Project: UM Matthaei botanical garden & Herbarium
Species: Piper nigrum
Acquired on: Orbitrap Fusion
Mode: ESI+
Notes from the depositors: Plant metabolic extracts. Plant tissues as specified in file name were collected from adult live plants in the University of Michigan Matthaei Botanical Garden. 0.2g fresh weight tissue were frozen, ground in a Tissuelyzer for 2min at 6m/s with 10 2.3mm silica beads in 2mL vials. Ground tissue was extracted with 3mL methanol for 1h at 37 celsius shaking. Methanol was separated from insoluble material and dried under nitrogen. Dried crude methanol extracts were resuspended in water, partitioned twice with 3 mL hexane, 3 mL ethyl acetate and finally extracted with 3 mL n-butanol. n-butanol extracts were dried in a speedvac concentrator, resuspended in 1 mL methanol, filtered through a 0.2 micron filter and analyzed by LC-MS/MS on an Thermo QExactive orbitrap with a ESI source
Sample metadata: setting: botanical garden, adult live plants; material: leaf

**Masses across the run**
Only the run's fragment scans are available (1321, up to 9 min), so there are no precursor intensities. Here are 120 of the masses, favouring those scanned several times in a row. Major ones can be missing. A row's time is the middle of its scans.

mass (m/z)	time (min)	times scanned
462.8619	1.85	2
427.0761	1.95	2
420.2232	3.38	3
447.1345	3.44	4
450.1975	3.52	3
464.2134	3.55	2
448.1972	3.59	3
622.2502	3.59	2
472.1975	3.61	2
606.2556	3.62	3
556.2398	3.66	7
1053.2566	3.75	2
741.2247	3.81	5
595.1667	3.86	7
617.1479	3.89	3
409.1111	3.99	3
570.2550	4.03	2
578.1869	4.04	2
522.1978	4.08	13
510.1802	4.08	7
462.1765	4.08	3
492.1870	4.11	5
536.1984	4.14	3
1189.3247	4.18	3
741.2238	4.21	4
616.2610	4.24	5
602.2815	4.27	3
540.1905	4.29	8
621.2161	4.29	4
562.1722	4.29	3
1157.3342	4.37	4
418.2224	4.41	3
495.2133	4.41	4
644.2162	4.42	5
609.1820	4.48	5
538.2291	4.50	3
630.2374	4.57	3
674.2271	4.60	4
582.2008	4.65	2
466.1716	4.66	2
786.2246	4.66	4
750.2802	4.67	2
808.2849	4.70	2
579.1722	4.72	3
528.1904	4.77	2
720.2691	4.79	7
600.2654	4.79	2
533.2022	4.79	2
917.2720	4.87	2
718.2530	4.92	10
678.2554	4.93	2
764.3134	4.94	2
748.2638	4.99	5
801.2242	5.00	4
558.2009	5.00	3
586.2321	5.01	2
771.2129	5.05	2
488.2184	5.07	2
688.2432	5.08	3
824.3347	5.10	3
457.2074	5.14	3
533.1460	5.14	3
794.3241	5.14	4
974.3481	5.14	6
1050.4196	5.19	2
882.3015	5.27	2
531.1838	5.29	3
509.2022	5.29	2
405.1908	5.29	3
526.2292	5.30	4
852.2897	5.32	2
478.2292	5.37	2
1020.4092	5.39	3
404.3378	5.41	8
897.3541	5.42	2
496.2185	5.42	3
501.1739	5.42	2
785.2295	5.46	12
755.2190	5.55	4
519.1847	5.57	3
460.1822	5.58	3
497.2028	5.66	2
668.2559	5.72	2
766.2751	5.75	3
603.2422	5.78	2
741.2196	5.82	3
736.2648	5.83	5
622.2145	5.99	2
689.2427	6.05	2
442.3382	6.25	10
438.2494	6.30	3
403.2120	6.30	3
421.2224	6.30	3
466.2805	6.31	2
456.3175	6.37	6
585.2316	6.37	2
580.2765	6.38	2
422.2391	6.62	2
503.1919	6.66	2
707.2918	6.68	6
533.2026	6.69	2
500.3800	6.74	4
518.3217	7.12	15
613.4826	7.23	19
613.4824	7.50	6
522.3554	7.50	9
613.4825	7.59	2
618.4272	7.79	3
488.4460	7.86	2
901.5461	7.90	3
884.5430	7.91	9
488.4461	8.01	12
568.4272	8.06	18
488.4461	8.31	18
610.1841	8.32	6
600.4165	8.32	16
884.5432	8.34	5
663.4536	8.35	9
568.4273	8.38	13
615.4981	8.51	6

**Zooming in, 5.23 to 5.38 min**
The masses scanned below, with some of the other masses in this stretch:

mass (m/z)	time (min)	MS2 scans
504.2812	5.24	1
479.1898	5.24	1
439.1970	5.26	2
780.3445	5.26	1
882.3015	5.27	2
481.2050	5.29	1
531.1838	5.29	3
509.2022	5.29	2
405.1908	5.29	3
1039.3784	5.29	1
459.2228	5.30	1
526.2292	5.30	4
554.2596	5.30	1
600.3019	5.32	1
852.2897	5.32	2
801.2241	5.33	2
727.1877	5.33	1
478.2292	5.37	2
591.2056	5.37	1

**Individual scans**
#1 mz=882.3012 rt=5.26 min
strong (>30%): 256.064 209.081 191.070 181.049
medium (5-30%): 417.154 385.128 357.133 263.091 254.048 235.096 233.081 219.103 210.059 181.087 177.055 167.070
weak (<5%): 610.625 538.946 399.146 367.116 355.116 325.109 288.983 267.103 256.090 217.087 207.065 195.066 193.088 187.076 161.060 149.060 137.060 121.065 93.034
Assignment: Ion formula probably C40H52NO21+. This scan alone may not settle the call. Estimated probability 0.74.
Peaks: 167.070: C9H11O3+; 177.055: C10H9O3+; 181.049: C9H9O4+; 181.087: C10H13O3+; 191.070: C11H11O3+; 195.066: C10H11O4+; 209.081: C11H13O4+; 219.103: C13H15O3+; 233.081: C13H13O4+; 235.096: C13H15O4+; 263.091: C14H15O5+; 357.133: C20H21O6+; 385.128: C21H21O7+; 417.154: C22H25O8+

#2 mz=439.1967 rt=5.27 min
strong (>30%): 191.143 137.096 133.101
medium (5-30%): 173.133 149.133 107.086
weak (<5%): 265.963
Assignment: The ion is C22H31O9+. Estimated probability 0.94.
Peaks: 107.086: C8H11+; 133.101: C10H13+; 137.096: C9H13O+; 149.133: C11H17+; 173.133: C13H17+; 191.143: C13H19O+

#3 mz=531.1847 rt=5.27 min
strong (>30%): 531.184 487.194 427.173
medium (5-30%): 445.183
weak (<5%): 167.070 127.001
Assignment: Ion C25H32NaO11+, likely [M+Na]+ of C25H32O11; structure open. Estimated probability 0.99.
Peaks: 167.070: C9H11O3+; 427.173: C22H28NaO7+ (C3H4O4 lost); 445.183: C22H30NaO8+ (C3H2O3 lost); 487.194: C24H32NaO9+ (CO2 lost); 531.184: precursor
Candidates for C25H32O11 [M+Na]+, with the chance of each: COc1cc(CC(CO)C(COC(=O)CC(=O)O)Cc2cc(OC)c(O)c(OC)c2)cc(OC)c1O (in silico), p=0.15; none of these, p=0.85

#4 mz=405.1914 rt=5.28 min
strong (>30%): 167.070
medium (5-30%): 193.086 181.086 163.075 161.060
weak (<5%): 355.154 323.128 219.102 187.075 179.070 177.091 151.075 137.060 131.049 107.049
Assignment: The ion is C22H29O7+. Estimated probability 1.00.
Peaks: 131.049: C9H7O+; 161.060: C10H9O2+; 163.075: C10H11O2+; 167.070: C9H11O3+; 181.086: C10H13O3+; 193.086: C11H13O3+; 355.154: C21H23O5+

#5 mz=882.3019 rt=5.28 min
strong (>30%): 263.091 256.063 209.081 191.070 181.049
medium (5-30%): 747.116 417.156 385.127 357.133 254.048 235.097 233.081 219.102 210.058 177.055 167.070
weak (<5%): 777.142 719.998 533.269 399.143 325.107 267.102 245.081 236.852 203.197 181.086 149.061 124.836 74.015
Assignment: Ion formula probably C40H52NO21+. This scan alone may not settle the call. Estimated probability 0.83.
Peaks: 149.061: C9H9O2+; 167.070: C9H11O3+; 177.055: C10H9O3+; 181.049: C9H9O4+; 181.086: C10H13O3+; 191.070: C11H11O3+; 209.081: C11H13O4+; 219.102: C13H15O3+; 233.081: C13H13O4+; 235.097: C13H15O4+; 263.091: C14H15O5+; 267.102: C17H15O3+; 325.107: C19H17O5+; 357.133: C20H21O6+; 385.127: C21H21O7+; 399.143: C22H23O7+; 417.156: C22H25O8+

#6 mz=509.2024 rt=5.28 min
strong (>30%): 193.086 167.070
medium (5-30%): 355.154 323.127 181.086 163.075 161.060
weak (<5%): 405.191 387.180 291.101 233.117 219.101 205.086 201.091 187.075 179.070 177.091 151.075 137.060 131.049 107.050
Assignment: Comes out with scan 3, and the two masses fit one molecule, C25H32O11, as [M+Na]+ there and [M+H]+ here. The ion is then C25H33O11+.
Peaks: 151.075: C9H11O2+; 161.060: C10H9O2+; 163.075: C10H11O2+; 167.070: C9H11O3+; 179.070: C10H11O3+; 181.086: C10H13O3+; 193.086: C11H13O3+; 233.117: C14H17O3+; 355.154: C21H23O5+ (C4H10O6 lost)

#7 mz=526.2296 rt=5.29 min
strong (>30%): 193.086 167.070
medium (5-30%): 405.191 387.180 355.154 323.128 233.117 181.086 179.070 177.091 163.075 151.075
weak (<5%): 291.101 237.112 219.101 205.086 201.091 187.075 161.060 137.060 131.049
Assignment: Elutes with scan 3, and together they fit one molecule, C25H32O11, as [M+Na]+ there and [M+NH4]+ here. That would make the ion C25H36NO11+.
Peaks: 151.075: C9H11O2+; 161.060: C10H9O2+; 163.075: C10H11O2+; 167.070: C9H11O3+; 177.091: C11H13O2+; 179.070: C10H11O3+; 181.086: C10H13O3+; 193.086: C11H13O3+; 233.117: C14H17O3+; 387.180: C22H27O6+ (C3H9NO5 lost); 405.191: C22H29O7+ (C3H7NO4 lost)

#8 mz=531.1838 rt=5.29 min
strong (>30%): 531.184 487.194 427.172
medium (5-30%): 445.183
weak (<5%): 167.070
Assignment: Ion C25H32NaO11+, likely [M+Na]+ of C25H32O11; structure open. Estimated probability 0.99.
Peaks: 427.172: C22H28NaO7+ (C3H4O4 lost); 445.183: C22H30NaO8+ (C3H2O3 lost); 487.194: C24H32NaO9+ (CO2 lost); 531.184: precursor
Candidates for C25H32O11 [M+Na]+, with the chance of each: COc1cc(CC(CO)C(COC(=O)CC(=O)O)Cc2cc(OC)c(O)c(OC)c2)cc(OC)c1O (in silico), p=0.15; none of these, p=0.85

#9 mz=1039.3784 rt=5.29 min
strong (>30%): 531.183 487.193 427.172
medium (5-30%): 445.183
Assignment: Elutes with scan 3, and together they fit one molecule, C25H32O11, as [M+Na]+ there and [2M+Na]+ here. That would make the ion C50H64NaO22+.
Peaks: 427.172: C22H28NaO7+; 445.183: C22H30NaO8+

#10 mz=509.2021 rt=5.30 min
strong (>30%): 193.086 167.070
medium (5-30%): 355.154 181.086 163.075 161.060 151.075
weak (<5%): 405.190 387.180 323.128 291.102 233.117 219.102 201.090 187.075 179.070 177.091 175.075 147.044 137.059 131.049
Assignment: Elutes with scan 3, and together they fit one molecule, C25H32O11, as [M+Na]+ there and [M+H]+ here. The ion is then C25H33O11+.
Peaks: 131.049: C9H7O+; 151.075: C9H11O2+; 161.060: C10H9O2+; 163.075: C10H11O2+; 167.070: C9H11O3+; 179.070: C10H11O3+; 181.086: C10H13O3+; 193.086: C11H13O3+; 233.117: C14H17O3+; 355.154: C21H23O5+ (C4H10O6 lost)

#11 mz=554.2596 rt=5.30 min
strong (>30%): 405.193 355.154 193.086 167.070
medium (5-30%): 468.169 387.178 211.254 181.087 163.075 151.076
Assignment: The ion is C27H40NO11+. Estimated probability 0.92.
Peaks: 151.076: C9H11O2+; 163.075: C10H11O2+; 167.070: C9H11O3+; 181.087: C10H13O3+; 193.086: C11H13O3+; 405.193: C22H29O7+ (C5H11NO4 lost)

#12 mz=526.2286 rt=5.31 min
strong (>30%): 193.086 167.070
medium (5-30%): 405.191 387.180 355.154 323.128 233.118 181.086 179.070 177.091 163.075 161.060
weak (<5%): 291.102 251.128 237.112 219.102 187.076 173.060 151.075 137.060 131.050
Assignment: Elutes with scan 3, and the two masses fit one molecule, C25H32O11, as [M+Na]+ there and [M+NH4]+ here. That would make the ion C25H36NO11+.
Peaks: 161.060: C10H9O2+; 163.075: C10H11O2+; 167.070: C9H11O3+; 177.091: C11H13O2+; 179.070: C10H11O3+; 181.086: C10H13O3+; 193.086: C11H13O3+; 233.118: C14H17O3+; 387.180: C22H27O6+ (C3H9NO5 lost); 405.191: C22H29O7+ (C3H7NO4 lost)

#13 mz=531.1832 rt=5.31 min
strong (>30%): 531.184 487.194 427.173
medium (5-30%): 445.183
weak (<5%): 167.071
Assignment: Ion C25H32NaO11+, likely [M+Na]+ of C25H32O11; structure open. Estimated probability 0.99.
Peaks: 167.071: C9H11O3+; 427.173: C22H28NaO7+ (C3H4O4 lost); 445.183: C22H30NaO8+ (C3H2O3 lost); 487.194: C24H32NaO9+ (CO2 lost); 531.184: precursor
Candidates for C25H32O11 [M+Na]+, with the chance of each: COc1cc(CC(CO)C(COC(=O)CC(=O)O)Cc2cc(OC)c(O)c(OC)c2)cc(OC)c1O (in silico), p=0.15; none of these, p=0.85

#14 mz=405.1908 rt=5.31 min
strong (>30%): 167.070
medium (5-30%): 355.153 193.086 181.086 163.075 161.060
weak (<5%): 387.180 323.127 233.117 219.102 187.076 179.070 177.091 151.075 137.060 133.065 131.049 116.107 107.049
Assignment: The ion is C22H29O7+. Estimated probability 1.00.
Peaks: 131.049: C9H7O+; 161.060: C10H9O2+; 163.075: C10H11O2+; 167.070: C9H11O3+; 179.070: C10H11O3+; 181.086: C10H13O3+; 193.086: C11H13O3+; 355.153: C21H23O5+

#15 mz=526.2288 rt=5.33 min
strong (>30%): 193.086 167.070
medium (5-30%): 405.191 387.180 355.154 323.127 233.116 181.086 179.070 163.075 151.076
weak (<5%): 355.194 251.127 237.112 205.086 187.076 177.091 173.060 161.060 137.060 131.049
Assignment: Elutes with scan 3, and the two masses fit one molecule, C25H32O11, as [M+Na]+ there and [M+NH4]+ here. So this ion is probably C25H36NO11+.
Peaks: 151.076: C9H11O2+; 163.075: C10H11O2+; 167.070: C9H11O3+; 177.091: C11H13O2+; 179.070: C10H11O3+; 181.086: C10H13O3+; 193.086: C11H13O3+; 387.180: C22H27O6+ (C3H9NO5 lost); 405.191: C22H29O7+ (C3H7NO4 lost)

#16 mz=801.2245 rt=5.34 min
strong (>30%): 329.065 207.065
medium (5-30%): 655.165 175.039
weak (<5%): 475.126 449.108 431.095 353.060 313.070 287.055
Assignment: [M+H]+ of C38H40O19; a weak lead is 6'''-O-Sinapoylsaponarin, COc1cc(C=CC(=O)OCC2OC(Oc3cc4oc(-c5ccc(O)cc5)cc(=O)c4c(O)c3C3OC(CO)C(O)C(O)C3O)C(O)C(O)C2O)cc(OC)c1O or something close to it. Estimated probability 0.52. Likely class: Flavonoids.
Peaks: 175.039: C10H7O3+; 207.065: C11H11O4+; 313.070: C17H13O6+; 329.065: C17H13O7+; 449.108: C21H21O11+; 655.165: C32H31O15+ (C6H10O4 lost)
Candidates for C38H40O19 [M+H]+, with the chance of each: 6'''-O-Sinapoylsaponarin, COc1cc(C=CC(=O)OCC2OC(Oc3cc4oc(-c5ccc(O)cc5)cc(=O)c4c(O)c3C3OC(CO)C(O)C(O)C3O)C(O)C(O)C2O)cc(OC)c1O, p=0.10; 2''-O-(6-sinapoylglucosyl)isovitexin, COc1cc(C=CC(=O)OCC2OC(OC3C(c4c(O)cc5oc(-c6ccc(O)cc6)cc(=O)c5c4O)OC(CO)C(O)C3O)C(O)C(O)C2O)cc(OC)c1O, p=0.07; none of these, p=0.83

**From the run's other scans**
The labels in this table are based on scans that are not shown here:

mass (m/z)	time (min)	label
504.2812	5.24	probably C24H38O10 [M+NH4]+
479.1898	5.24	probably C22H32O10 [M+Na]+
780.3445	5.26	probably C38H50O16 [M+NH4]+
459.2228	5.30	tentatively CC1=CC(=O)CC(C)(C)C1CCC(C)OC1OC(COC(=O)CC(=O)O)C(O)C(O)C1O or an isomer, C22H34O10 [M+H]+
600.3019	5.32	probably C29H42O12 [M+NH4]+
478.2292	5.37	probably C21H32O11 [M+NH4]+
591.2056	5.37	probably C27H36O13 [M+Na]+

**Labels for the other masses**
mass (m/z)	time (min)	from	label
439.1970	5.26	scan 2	C22H31O9+
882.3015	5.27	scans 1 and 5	tentatively C40H52NO21+
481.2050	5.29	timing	probably [M+Na]+ of the molecule that gives 459.2228 (C22H34O10)
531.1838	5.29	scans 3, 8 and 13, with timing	probably [M+Na]+ of the molecule that gives 509.2022 (C25H32O11)
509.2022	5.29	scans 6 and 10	probably C25H32O11 [M+H]+
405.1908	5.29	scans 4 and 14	C22H29O7+
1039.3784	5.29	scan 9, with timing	probably [2M+Na]+ of the molecule that gives 509.2022 (C25H32O11)
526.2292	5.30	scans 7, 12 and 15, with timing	probably [M+NH4]+ of the molecule that gives 509.2022 (C25H32O11)
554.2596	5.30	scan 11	C27H40NO11+
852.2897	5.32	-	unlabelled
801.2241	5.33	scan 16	tentatively 6'''-O-Sinapoylsaponarin or an isomer, C38H40O19 [M+H]+
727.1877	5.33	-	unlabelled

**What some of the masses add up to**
- At 5.29 min, 4 masses probably come from one molecule, C25H32O11: 509.2022 [M+H]+, 531.1838 [M+Na]+, 526.2292 [M+NH4]+ and 1039.3784 [2M+Na]+.
- At 5.30 min, 2 masses probably come from one molecule, tentatively CC1=CC(=O)CC(C)(C)C1CCC(C)OC1OC(COC(=O)CC(=O)O)C(O)C(O)C1O or an isomer (C22H34O10): 459.2228 [M+H]+ and 481.2050 [M+Na]+.